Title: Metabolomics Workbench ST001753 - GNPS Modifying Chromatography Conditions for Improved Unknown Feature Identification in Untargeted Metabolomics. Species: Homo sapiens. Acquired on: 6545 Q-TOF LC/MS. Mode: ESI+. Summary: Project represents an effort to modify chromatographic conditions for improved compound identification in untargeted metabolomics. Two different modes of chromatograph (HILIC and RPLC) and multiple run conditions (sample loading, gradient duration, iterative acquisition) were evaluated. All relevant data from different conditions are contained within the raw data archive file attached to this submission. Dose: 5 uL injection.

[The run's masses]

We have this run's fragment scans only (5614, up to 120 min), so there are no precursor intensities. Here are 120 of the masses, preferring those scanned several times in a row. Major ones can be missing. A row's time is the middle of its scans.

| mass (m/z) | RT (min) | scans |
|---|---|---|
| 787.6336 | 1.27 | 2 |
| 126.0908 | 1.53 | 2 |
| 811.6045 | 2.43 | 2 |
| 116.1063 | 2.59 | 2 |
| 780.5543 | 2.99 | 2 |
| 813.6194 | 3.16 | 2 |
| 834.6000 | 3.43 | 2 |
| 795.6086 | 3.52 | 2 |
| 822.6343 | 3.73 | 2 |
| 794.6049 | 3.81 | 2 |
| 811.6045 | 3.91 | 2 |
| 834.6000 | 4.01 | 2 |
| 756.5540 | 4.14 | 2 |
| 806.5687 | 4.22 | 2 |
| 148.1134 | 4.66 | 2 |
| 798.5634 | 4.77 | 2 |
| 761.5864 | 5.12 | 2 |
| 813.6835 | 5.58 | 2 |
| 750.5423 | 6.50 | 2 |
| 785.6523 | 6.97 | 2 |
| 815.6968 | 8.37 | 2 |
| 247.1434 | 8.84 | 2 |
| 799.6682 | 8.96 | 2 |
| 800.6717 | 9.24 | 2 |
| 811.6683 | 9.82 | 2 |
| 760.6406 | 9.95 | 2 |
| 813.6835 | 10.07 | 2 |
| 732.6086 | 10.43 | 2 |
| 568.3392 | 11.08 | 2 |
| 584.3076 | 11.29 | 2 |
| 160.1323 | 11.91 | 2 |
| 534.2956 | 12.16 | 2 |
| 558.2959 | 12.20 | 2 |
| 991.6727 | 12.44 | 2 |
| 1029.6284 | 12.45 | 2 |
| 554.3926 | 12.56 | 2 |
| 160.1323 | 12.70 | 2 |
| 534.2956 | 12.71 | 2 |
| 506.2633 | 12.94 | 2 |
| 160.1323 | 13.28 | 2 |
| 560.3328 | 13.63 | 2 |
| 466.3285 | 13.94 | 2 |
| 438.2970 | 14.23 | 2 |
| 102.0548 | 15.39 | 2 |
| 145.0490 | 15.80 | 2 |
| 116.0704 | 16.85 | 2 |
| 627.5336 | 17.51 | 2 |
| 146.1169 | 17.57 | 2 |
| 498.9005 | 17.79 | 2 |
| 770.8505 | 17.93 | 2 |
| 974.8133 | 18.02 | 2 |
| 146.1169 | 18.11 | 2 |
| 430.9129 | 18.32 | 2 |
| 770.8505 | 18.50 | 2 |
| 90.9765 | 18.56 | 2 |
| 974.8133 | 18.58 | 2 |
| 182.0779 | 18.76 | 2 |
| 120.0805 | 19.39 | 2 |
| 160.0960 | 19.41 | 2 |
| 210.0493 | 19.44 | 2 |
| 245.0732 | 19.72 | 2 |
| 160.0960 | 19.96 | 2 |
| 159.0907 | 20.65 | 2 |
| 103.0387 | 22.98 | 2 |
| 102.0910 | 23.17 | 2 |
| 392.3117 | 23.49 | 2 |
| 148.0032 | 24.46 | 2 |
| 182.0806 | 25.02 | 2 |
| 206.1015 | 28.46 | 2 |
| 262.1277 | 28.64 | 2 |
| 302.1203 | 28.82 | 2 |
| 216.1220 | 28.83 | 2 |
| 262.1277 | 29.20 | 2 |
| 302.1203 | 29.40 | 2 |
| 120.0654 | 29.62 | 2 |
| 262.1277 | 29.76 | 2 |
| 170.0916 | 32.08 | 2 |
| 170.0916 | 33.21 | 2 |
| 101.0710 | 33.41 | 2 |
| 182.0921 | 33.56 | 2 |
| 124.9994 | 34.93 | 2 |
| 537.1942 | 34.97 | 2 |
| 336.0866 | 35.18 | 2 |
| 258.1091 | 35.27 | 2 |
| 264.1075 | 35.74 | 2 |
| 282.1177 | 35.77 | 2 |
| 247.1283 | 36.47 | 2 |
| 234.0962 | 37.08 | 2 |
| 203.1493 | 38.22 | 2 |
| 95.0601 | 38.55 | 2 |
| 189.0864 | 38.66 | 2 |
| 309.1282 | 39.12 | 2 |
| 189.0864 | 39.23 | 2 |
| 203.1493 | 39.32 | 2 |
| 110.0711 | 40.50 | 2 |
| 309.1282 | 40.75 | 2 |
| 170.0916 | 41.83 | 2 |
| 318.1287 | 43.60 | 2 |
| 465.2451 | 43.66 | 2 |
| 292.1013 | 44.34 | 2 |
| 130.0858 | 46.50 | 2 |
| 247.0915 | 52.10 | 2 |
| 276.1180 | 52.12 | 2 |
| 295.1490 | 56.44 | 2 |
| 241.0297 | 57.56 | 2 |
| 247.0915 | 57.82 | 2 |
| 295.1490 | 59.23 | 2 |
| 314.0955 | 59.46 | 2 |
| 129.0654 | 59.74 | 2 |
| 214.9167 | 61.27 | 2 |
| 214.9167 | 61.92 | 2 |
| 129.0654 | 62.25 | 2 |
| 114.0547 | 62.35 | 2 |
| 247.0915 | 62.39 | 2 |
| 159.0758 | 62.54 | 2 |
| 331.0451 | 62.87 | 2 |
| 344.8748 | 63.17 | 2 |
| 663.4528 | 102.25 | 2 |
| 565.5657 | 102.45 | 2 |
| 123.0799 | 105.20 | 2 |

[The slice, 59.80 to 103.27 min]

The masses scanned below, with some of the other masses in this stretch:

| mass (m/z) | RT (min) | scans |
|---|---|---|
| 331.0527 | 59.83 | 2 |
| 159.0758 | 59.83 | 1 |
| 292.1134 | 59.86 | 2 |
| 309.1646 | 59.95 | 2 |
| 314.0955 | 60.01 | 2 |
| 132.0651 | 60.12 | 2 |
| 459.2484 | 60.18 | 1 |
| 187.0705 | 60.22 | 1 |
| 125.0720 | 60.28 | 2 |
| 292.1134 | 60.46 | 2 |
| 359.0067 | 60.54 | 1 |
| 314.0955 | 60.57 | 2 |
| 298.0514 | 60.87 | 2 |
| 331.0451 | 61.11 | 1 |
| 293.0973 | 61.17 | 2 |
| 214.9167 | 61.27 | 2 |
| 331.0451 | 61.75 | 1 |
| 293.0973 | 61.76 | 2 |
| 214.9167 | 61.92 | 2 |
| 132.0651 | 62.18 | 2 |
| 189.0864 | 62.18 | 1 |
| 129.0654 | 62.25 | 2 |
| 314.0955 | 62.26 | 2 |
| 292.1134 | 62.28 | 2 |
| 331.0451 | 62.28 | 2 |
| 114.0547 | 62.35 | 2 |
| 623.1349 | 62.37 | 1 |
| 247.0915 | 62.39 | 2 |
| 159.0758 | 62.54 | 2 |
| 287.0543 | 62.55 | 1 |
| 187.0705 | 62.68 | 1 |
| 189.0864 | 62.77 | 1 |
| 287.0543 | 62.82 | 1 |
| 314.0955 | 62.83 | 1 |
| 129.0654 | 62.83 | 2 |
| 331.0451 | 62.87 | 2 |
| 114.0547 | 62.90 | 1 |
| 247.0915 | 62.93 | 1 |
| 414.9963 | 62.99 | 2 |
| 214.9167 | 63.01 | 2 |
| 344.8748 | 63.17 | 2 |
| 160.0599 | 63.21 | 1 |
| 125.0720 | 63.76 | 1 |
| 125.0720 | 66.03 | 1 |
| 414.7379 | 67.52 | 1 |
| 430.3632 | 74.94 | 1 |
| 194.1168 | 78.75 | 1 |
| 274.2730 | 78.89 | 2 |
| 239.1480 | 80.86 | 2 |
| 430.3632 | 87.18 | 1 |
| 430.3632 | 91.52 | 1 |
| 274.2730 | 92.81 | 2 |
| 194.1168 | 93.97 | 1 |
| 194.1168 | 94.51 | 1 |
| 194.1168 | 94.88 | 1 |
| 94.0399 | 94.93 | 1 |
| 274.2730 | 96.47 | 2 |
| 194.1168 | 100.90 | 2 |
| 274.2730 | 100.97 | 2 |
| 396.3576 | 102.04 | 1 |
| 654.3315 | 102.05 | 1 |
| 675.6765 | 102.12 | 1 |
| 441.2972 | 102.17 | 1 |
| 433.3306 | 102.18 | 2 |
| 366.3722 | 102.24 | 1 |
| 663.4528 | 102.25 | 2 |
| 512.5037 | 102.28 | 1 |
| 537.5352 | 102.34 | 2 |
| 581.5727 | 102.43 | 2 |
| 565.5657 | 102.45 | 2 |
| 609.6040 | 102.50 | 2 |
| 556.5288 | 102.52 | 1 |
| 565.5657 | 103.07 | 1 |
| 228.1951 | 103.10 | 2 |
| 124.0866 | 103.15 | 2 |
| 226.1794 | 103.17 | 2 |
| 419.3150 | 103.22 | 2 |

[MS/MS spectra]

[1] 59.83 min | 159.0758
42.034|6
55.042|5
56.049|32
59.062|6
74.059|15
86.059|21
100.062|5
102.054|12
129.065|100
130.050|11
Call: Ion C6H11N2O3+, likely [M+H]+ of C6H10N2O3; structure open. (p = 0.85).
Fragment ions:
  m/z 42.034 C2H4N+
  m/z 56.049 C3H6N+
  m/z 74.059 C3H8NO+ (C3H3NO2 lost)
  m/z 86.059 C4H8NO+ (C2H3NO2 lost)
  m/z 102.054 C4H8NO2+ (C2H3NO lost)
  m/z 129.065 C5H9N2O2+ (CH2O lost)
  m/z 130.050 C5H8NO3+ (CH3N lost)

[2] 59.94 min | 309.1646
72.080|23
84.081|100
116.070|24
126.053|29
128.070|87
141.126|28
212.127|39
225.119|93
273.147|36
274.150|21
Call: [M+H]+ of C12H24N2O7; best candidate, uncertain: fructosyl-lysine, NC(CCCCNCC(=O)C(O)C(O)C(O)CO)C(=O)O. (p = 0.58). Class: Carboxylic acids and derivatives.
Fragment ions:
  m/z 72.080 C4H10N+
  m/z 84.081 C5H10N+
  m/z 116.070 C5H10NO2+
  m/z 128.070 C6H10NO2+
  m/z 141.126 C9H17O+
  m/z 212.127 C11H18NO3+
Ranked candidates for C12H24N2O7 [M+H]+:
  0.58 fructosyl-lysine, NC(CCCCNCC(=O)C(O)C(O)C(O)CO)C(=O)O
  0.04 NC(CCCCNC(C=O)C(O)C(O)C(O)CO)C(=O)O
  0.03 e-Fructoselysine, NC(CCCCNCC1(O)OC(CO)C(O)C1O)C(=O)O
  0.35 other

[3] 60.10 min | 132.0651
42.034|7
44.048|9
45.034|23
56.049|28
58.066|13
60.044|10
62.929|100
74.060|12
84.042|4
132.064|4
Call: Ion C5H10NO3+, likely [M+H]+ of C5H9NO3; structure open. Some main peaks are unassigned, so the spectrum may be mixed.

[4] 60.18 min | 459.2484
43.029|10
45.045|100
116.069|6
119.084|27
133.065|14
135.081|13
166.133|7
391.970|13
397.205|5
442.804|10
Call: Tentative formulas, best first: C26H36KN4O+ 0.59. The first would be C26H36N4O as [M+K]+. If C26H36KN4O+: assigned product ions: 397.205 C25H30KN2+, 166.133 C9H16N3+, 135.081 C9H11O+, 133.065 C9H9O+, 119.084 C9H11+.

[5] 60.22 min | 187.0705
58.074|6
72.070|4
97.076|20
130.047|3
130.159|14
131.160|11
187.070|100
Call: Ion formula C7H11N2O4+; adduct and structure open. A better scan would help confirm this.

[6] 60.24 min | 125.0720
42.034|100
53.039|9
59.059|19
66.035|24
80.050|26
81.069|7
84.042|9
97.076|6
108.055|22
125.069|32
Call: Ion C6H9N2O+, likely [M+H]+ of C6H8N2O; structure open. (p = 0.80).
Fragment ions:
  m/z 42.034 C2H4N+ (C4H5NO lost)
  m/z 53.039 C4H5+ (C2H4N2O lost)
  m/z 59.059 C2H7N2+ (C4H2O lost)
  m/z 66.035 C4H4N+ (C2H5NO lost)
  m/z 80.050 C5H6N+ (CH3NO lost)
  m/z 97.076 C5H9N2+ (CO lost)
  m/z 125.069 C6H9N2O+ (precursor)

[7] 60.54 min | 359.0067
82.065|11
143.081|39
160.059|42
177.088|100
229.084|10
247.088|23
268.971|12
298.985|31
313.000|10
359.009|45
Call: Neutral losses: C2H4O2 to 298.985. Low-mass fragments fit 82.065 C5H8N+.

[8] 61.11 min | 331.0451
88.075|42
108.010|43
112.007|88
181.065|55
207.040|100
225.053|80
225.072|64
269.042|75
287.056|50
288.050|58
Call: Neutral losses: CO2 to 287.056. Low-mass fragments fit 88.075 C4H10NO+.

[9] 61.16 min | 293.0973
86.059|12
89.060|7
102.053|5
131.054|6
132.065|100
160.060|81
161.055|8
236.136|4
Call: Likely EDTA, O=C(O)CN(CCN(CC(=O)O)CC(=O)O)CC(=O)O (C10H16N2O8, [M+H]+). (p = 0.88). Class: Carboxylic acids and derivatives. A better scan would help confirm this.
Fragment ions:
  m/z 86.059 C4H8NO+
  m/z 89.060 C4H9O2+
  m/z 132.065 C5H10NO3+
  m/z 160.060 C6H10NO4+ (*CCN(CC(=O)O)CC(=O)O)
  m/z 161.055 C5H9N2O4+
Ranked candidates for C10H16N2O8 [M+H]+:
  0.88 EDTA, O=C(O)CN(CCN(CC(=O)O)CC(=O)O)CC(=O)O
  0.12 other

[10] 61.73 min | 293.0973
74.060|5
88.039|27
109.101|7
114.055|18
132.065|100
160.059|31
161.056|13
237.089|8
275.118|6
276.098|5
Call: [M+H]+ of C10H16N2O8; best candidate, uncertain: EDTA, O=C(O)CN(CCN(CC(=O)O)CC(=O)O)CC(=O)O. (p = 0.59). Class: Carboxylic acids and derivatives.
Fragment ions:
  m/z 74.060 C3H8NO+
  m/z 88.039 C3H6NO2+
  m/z 109.101 C8H13+
  m/z 114.055 C5H8NO2+
  m/z 132.065 C5H10NO3+
  m/z 160.059 C6H10NO4+
  m/z 161.056 C5H9N2O4+
Ranked candidates for C10H16N2O8 [M+H]+:
  0.59 EDTA, O=C(O)CN(CCN(CC(=O)O)CC(=O)O)CC(=O)O
  0.41 other

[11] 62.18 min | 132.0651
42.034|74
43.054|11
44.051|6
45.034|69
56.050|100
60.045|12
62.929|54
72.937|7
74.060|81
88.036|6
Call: Ion C5H10NO3+, likely [M+H]+ of C5H9NO3; structure open. (p = 0.90).
Fragment ions:
  m/z 42.034 C2H4N+ (C3H6O3 lost)
  m/z 43.054 C3H7+ (C2H3NO3 lost)
  m/z 45.034 C2H5O+ (C3H5NO2 lost)
  m/z 56.050 C3H6N+ (C2H4O3 lost)
  m/z 60.045 C2H6NO+ (C3H4O2 lost)
  m/z 74.060 C3H8NO+ (C2H2O2 lost)
Ranked candidates for C5H9NO3 [M+H]+:
  0.06 3-(2-hydroxyethyl)-1,3-oxazolidin-5-one, O=C1CN(CCO)CO1
  0.06 2-(1,3-oxazolidin-3-yl)acetic acid, O=C(O)CN1CCOC1
  0.88 other

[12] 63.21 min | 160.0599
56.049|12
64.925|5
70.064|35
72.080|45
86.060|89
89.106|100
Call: Ion C6H10NO4+, likely [M+H]+ of C6H9NO4; structure open. (p = 0.74).
Fragment ions:
  m/z 56.049 C3H6N+
  m/z 70.064 C4H8N+ (C2H2O4 lost)
  m/z 72.080 C4H10N+ (C2O4 lost)
  m/z 86.060 C4H8NO+ (C2H2O3 lost)
Ranked candidates for C6H9NO4 [M+H]+:
  0.12 6,8-dioxa-3-azabicyclo[3.2.1]octane-7-carboxylic acid, O=C(O)C1OC2CNCC1O2
  0.88 other

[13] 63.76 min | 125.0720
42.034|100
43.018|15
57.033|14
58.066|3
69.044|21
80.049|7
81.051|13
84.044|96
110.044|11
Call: Low-mass fragments fit 84.044 C4H6NO+, 69.044 C3H5N2+, 57.033 C3H5O+, 43.018 C2H3O+, 42.034 C2H4N+. Commonly read as 84.044 (glutamate or glutamine fragment), though other structures fit.

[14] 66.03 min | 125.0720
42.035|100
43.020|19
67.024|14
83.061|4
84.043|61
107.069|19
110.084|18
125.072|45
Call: Low-mass fragments fit 42.035 C2H4N+.

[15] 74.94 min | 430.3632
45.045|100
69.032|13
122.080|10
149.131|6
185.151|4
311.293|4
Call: Tentative formulas, best first: C23H48N3O4+ 0.39. Low-mass fragments fit 122.080 C4H12NO3+.

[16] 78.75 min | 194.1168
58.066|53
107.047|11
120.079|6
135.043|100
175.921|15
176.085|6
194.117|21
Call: [M]+ of C11H16NO2; best candidate, uncertain: (4-carboxyphenyl)methyl-trimethylazanium, C[N+](C)(C)Cc1ccc(C(=O)O)cc1. (p = 0.57).
Fragment ions:
  m/z 58.066 C3H8N+
  m/z 135.043 C8H7O2+ (C3H9N lost)
  m/z 194.117 C11H16NO2+ (precursor)
Ranked candidates for C11H16NO2 [M]+:
  0.57 (4-carboxyphenyl)methyl-trimethylazanium, C[N+](C)(C)Cc1ccc(C(=O)O)cc1
  0.06 (3-carboxyphenyl)methyl-trimethylazanium, C[N+](C)(C)Cc1cccc(C(=O)O)c1
  0.37 other

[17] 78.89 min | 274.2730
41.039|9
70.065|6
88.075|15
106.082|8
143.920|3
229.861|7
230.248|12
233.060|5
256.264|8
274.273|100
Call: Tentatively Lauryldiethanolamine, CCCCCCCCCCCCN(CCO)CCO or a related isomer (C16H35NO2, [M+H]+). (p = 0.60).
Fragment ions:
  m/z 41.039 C3H5+
  m/z 70.065 C4H8N+
  m/z 88.075 C4H10NO+
  m/z 230.248 C14H32NO+ (C2H4O lost)
  m/z 256.264 C16H34NO+ (H2O lost)
  m/z 274.273 C16H36NO2+ (precursor)
Ranked candidates:
  0.39 Lauryldiethanolamine, CCCCCCCCCCCCN(CCO)CCO as [M+H]+
  0.20 Palmitic acid, CCCCCCCCCCCCCCCC(=O)O as [M+NH4]+
  0.41 other

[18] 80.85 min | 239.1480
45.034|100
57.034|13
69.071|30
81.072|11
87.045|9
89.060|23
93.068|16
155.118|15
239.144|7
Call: Likely pentaethylene glycol, OCCOCCOCCOCCOCCO (C10H22O6, [M+H]+). (p = 0.74). Class: Organooxygen compounds.
Fragment ions:
  m/z 45.034 C2H5O+
  m/z 57.034 C3H5O+
  m/z 69.071 C5H9+
  m/z 87.045 C4H7O2+
  m/z 89.060 C4H9O2+ (*CCOCCO)
  m/z 93.068 C7H9+
Ranked candidates for C10H22O6 [M+H]+:
  0.74 pentaethylene glycol, OCCOCCOCCOCCOCCO
  0.26 other

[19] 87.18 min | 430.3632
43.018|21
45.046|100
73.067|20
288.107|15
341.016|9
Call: Tentative formulas, best first: C23H48N3O4+ 0.16. Low-mass fragments fit 43.018 C2H3O+.

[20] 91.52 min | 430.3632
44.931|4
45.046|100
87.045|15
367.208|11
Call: Tentative formulas, best first: C23H48N3O4+ 0.35. Low-mass fragments fit 87.045 C4H7O2+.

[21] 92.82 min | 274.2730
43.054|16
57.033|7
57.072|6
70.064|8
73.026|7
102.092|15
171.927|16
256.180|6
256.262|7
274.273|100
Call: Ion C16H36NO2+, likely [M+H]+ of C16H35NO2; structure open. (p = 0.86).
Fragment ions:
  m/z 43.054 C3H7+
  m/z 57.033 C3H5O+
  m/z 70.064 C4H8N+
  m/z 102.092 C5H12NO+
  m/z 256.262 C16H34NO+ (H2O lost)
  m/z 274.273 C16H36NO2+ (precursor)
Ranked candidates:
  0.35 Lauryldiethanolamine, CCCCCCCCCCCCN(CCO)CCO as [M+H]+
  0.10 Palmitic acid, CCCCCCCCCCCCCCCC(=O)O as [M+NH4]+
  0.04 Ethyl myristate, CCCCCCCCCCCCCC(=O)OCC as [M+NH4]+
  0.51 other

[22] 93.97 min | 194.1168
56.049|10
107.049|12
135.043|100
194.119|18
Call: Ion C11H16NO2+, likely [M+H]+ of C11H15NO2; structure open. (p = 0.92).
Fragment ions:
  m/z 56.049 C3H6N+
  m/z 107.049 C7H7O+ (C4H9NO lost)
  m/z 135.043 C8H7O2+ (C3H9N lost)
  m/z 194.119 C11H16NO2+ (precursor)
Ranked candidates for C11H15NO2 [M+H]+:
  0.08 1,3-Benzodioxolylbutanamine, CCC(N)Cc1ccc2c(c1)OCO2
  0.07 CNC(C)Cc1cccc(C(=O)O)c1 (in silico)
  0.85 other

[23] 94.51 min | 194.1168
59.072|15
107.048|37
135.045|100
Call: Ion C11H16NO2+, likely [M+H]+ of C11H15NO2; structure open. (p = 0.94).
Fragment ions:
  m/z 107.048 C7H7O+ (C4H9NO lost)
  m/z 135.045 C8H7O2+ (C3H9N lost)
Ranked candidates for C11H15NO2 [M+H]+:
  0.09 4-(propylaminomethyl)benzoic acid, CCCNCc1ccc(C(=O)O)cc1
  0.07 CNC(C)Cc1cccc(C(=O)O)c1 (in silico)
  0.05 1,3-Benzodioxolylbutanamine, CCC(N)Cc1ccc2c(c1)OCO2
  0.79 other

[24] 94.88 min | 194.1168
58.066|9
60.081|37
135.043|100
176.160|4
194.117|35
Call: Ion formula C11H16NO2+; adduct and structure open. (p = 0.99).
Fragment ions:
  m/z 58.066 C3H8N+
  m/z 60.081 C3H10N+
  m/z 135.043 C8H7O2+ (C3H9N lost)
  m/z 194.117 C11H16NO2+ (precursor)
Ranked candidates for C11H16NO2 [M]+:
  0.13 C[N+](C)(C)Cc1ccccc1C(=O)O (in silico)
  0.04 (4-carboxyphenyl)methyl-trimethylazanium, C[N+](C)(C)Cc1ccc(C(=O)O)cc1
  0.04 C[N+](C)(C)CC(=O)c1ccc(O)cc1 (in silico)
  0.79 other

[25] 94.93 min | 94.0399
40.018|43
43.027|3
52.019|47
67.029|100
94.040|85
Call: Ion C4H4N3+, likely [M+H]+ of C4H3N3; structure open. (p = 0.99).
Fragment ions:
  m/z 40.018 C2H2N+ (C2H2N2 lost)
  m/z 52.019 C3H2N+ (CH2N2 lost)
  m/z 67.029 C3H3N2+ (HCN lost)
  m/z 94.040 C4H4N3+ (precursor)
Ranked candidates for C4H3N3 [M+H]+:
  0.08 1H-imidazole-5-carbonitrile, N#Cc1cnc[nH]1
  0.07 2-(aminomethylidene)propanedinitrile, N#CC(C#N)=CN
  0.85 other

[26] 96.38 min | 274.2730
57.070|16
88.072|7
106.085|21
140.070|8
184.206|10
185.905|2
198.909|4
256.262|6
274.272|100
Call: Ion formula C16H36NO2+; adduct and structure open. (p = 1.00).
Fragment ions:
  m/z 57.070 C4H9+
  m/z 106.085 C4H12NO2+
  m/z 184.206 C12H26N+ (C4H10O2 lost)
  m/z 256.262 C16H34NO+ (H2O lost)
  m/z 274.272 C16H36NO2+ (precursor)

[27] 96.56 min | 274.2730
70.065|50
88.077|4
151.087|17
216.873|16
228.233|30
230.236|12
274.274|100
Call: Ion formula C16H36NO2+; adduct and structure open. (p = 0.98). Class: Fatty Acyls.
Fragment ions:
  m/z 228.233 C14H30NO+ (C2H6O lost)
  m/z 274.274 C16H36NO2+ (precursor)

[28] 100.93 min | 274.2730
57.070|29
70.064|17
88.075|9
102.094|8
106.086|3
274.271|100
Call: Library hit: Lauryldiethanolamine; C16H35NO2; [M+H]+; CCCCCCCCCCCCN(CCO)CCO. Chain isomers are possible.
Fragment ions:
  m/z 57.070 C4H9+
  m/z 70.064 C4H8N+
  m/z 88.075 C4H10NO+
  m/z 106.086 C4H12NO2+
  m/z 274.271 C16H36NO2+ (precursor)

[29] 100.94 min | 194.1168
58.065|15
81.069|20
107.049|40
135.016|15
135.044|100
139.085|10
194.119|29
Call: Ion formula C11H16NO2+; adduct and structure open. (p = 1.00).
Fragment ions:
  m/z 58.065 C3H8N+
  m/z 81.069 C6H9+
  m/z 107.049 C7H7O+ (C4H9NO lost)
  m/z 135.044 C8H7O2+ (C3H9N lost)
  m/z 194.119 C11H16NO2+ (precursor)

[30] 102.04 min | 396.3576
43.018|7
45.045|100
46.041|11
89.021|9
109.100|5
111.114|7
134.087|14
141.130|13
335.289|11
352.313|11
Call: Tentative formulas, best first: C23H46N3O2+ 0.12. Low-mass fragments fit 43.018 C2H3O+.

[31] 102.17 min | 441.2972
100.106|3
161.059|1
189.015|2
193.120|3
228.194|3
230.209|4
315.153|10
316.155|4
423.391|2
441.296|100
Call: Ion C26H42NaO4+, likely [M+Na]+ of C26H42O4; structure open.

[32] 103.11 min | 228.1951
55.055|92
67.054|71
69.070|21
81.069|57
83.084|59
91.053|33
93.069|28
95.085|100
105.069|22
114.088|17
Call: Ion formula C13H26NO2+; adduct and structure open. (p = 1.00).
Fragment ions:
  m/z 55.055 C4H7+
  m/z 67.054 C5H7+
  m/z 69.070 C5H9+
  m/z 81.069 C6H9+
  m/z 91.053 C7H7+
  m/z 93.069 C7H9+
  m/z 95.085 C7H11+
  m/z 105.069 C8H9+

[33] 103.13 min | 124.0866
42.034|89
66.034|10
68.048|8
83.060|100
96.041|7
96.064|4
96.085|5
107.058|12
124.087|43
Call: Ion formula C6H10N3+; adduct and structure open. (p = 1.00).
Fragment ions:
  m/z 42.034 C2H4N+ (C4H6N2 lost)
  m/z 66.034 C4H4N+ (C2H6N2 lost)
  m/z 83.060 C4H7N2+ (C2H3N lost)
  m/z 124.087 C6H10N3+ (precursor)

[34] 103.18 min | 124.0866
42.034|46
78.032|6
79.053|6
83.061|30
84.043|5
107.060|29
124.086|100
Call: Ion formula C6H10N3+; adduct and structure open. (p = 1.00).
Fragment ions:
  m/z 42.034 C2H4N+ (C4H6N2 lost)
  m/z 83.061 C4H7N2+ (C2H3N lost)
  m/z 107.060 C6H7N2+ (NH3 lost)
  m/z 124.086 C6H10N3+ (precursor)

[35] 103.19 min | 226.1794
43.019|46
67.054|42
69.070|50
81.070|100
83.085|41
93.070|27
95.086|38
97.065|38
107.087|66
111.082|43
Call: Ion formula C13H24NO2+; adduct and structure open. (p = 1.00).
Fragment ions:
  m/z 67.054 C5H7+
  m/z 69.070 C5H9+
  m/z 81.070 C6H9+
  m/z 83.085 C6H11+
  m/z 93.070 C7H9+
  m/z 95.086 C7H11+
  m/z 97.065 C6H9O+

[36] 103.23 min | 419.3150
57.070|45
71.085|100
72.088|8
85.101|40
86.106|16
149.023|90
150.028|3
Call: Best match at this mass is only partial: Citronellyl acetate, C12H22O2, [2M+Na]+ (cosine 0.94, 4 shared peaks). Tentative formulas, best first: C26H43O4+ 0.84. The first would be C26H42O4 as [M+H]+. If C26H43O4+: fragments: 149.023 C8H5O3+, 85.101 C6H13+, 71.085 C5H11+, 57.070 C4H9+.

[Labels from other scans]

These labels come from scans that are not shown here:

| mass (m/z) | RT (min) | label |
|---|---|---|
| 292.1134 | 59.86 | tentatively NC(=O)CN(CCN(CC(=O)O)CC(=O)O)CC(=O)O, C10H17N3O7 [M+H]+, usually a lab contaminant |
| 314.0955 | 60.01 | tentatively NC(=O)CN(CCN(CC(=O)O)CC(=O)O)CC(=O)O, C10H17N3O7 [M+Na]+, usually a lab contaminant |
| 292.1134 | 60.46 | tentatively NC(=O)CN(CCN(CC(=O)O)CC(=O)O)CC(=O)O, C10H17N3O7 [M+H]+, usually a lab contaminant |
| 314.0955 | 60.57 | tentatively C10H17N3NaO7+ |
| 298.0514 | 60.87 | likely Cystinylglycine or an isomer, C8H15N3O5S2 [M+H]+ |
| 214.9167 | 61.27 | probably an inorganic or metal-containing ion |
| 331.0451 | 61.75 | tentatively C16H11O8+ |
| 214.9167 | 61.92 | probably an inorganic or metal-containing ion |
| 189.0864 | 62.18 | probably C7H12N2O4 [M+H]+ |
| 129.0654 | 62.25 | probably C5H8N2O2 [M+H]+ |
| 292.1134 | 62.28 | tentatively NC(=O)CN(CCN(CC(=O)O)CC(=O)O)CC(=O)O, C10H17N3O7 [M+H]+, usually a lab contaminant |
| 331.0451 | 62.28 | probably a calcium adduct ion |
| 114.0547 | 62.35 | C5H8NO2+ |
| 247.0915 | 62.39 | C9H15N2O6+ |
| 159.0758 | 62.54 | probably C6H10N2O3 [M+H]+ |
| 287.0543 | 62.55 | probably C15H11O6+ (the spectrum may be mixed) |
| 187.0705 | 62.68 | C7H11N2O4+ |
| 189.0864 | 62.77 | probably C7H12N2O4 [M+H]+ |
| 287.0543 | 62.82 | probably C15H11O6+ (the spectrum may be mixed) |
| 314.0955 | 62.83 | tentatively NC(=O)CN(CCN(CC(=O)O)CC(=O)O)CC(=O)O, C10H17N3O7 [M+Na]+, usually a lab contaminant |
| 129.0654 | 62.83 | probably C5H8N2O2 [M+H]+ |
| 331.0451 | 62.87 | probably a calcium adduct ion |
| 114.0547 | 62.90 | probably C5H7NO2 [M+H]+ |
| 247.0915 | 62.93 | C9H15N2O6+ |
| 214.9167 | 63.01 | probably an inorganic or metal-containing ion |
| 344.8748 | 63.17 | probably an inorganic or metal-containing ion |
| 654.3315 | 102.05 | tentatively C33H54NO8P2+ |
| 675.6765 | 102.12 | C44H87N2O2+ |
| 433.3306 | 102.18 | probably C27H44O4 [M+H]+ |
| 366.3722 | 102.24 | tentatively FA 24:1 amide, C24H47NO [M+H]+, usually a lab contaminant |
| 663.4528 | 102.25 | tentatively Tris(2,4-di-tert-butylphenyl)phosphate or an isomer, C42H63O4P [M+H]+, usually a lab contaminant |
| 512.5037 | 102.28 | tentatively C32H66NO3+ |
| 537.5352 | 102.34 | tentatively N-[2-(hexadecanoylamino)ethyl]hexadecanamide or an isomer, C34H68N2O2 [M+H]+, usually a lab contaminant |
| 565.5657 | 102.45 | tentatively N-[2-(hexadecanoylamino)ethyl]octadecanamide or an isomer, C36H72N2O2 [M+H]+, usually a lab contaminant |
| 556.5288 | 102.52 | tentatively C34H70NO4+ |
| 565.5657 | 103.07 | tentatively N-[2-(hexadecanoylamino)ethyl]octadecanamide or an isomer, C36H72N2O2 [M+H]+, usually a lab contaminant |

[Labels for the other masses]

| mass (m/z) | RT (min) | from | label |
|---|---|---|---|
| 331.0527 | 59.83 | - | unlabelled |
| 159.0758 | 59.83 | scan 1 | probably C6H10N2O3 [M+H]+ |
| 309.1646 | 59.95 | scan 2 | tentatively fructosyl-lysine, C12H24N2O7 [M+H]+ |
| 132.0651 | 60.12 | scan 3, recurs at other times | probably C5H9NO3 [M+H]+ (the spectrum may be mixed) (perhaps background, or a peak's tail) |
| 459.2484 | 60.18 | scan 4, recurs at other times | unlabelled (perhaps background, or a peak's tail) |
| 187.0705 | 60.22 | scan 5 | probably C7H11N2O4+ |
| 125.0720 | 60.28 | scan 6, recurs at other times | probably C6H8N2O [M+H]+ (perhaps background, or a peak's tail) |
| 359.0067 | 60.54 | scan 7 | unlabelled |
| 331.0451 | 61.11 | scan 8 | unlabelled |
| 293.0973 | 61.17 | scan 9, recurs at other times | likely EDTA, C10H16N2O8 [M+H]+, usually a lab contaminant (perhaps background, or a peak's tail) |
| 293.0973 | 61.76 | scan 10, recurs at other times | tentatively EDTA, C10H16N2O8 [M+H]+, usually a lab contaminant (perhaps background, or a peak's tail) |
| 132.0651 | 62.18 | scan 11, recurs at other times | probably C5H9NO3 [M+H]+ (perhaps background, or a peak's tail) |
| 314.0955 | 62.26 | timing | probably [M+Na]+ of the molecule that gives 292.1134 (tentatively NC(=O)CN(CCN(CC(=O)O)CC(=O)O)CC(=O)O), usually a lab contaminant |
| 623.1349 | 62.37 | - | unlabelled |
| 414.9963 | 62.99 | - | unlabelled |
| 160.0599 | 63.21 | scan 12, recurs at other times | probably C6H9NO4 [M+H]+ (perhaps background, or a peak's tail) |
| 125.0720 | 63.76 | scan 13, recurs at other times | unlabelled (perhaps background, or a peak's tail) |
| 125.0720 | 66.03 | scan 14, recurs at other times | unlabelled (perhaps background, or a peak's tail) |
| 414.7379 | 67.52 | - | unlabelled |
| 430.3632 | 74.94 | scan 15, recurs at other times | unlabelled (perhaps background, or a peak's tail) |
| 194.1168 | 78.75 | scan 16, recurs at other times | tentatively (4-carboxyphenyl)methyl-trimethylazanium, C11H16NO2 [M]+, usually a lab contaminant (perhaps background, or a peak's tail) |
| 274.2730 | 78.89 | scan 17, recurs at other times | tentatively Lauryldiethanolamine or an isomer, C16H35NO2 [M+H]+, usually a lab contaminant (perhaps background, or a peak's tail) |
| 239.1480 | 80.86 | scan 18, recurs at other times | likely pentaethylene glycol, C10H22O6 [M+H]+, usually a lab contaminant (perhaps background, or a peak's tail) |
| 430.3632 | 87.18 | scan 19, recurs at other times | unlabelled (perhaps background, or a peak's tail) |
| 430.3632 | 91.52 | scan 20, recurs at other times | unlabelled (perhaps background, or a peak's tail) |
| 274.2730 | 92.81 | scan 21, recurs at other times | probably C16H35NO2 [M+H]+ (perhaps background, or a peak's tail) |
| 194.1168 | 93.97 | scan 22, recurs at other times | probably C11H15NO2 [M+H]+ (perhaps background, or a peak's tail) |
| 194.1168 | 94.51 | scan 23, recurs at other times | probably C11H15NO2 [M+H]+ (perhaps background, or a peak's tail) |
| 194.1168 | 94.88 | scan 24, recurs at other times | C11H16NO2+ (perhaps background, or a peak's tail) |
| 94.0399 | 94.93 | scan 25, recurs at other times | probably C4H3N3 [M+H]+ (perhaps background, or a peak's tail) |
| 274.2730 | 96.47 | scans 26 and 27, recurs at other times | C16H36NO2+ (perhaps background, or a peak's tail) |
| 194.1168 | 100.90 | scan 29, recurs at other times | C11H16NO2+ (perhaps background, or a peak's tail) |
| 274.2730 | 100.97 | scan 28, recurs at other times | putatively Lauryldiethanolamine or an isomer, C16H35NO2 [M+H]+, usually a lab contaminant (perhaps background, or a peak's tail) |
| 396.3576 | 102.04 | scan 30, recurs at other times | unlabelled (perhaps background, or a peak's tail) |
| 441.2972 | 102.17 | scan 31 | probably C26H42O4 [M+Na]+ |
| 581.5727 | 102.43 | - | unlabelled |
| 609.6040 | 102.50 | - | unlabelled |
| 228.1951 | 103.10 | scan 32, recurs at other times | C13H26NO2+ (perhaps background, or a peak's tail) |
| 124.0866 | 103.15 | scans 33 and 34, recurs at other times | C6H10N3+ (perhaps background, or a peak's tail) |
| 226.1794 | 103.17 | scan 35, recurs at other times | C13H24NO2+ (perhaps background, or a peak's tail) |
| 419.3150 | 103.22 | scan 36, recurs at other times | unlabelled (perhaps background, or a peak's tail) |

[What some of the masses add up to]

- At 62.28 min, 2 masses probably come from one molecule, tentatively NC(=O)CN(CCN(CC(=O)O)CC(=O)O)CC(=O)O (C10H17N3O7), usually a lab contaminant: 292.1134 [M+H]+ and 314.0955 [M+Na]+.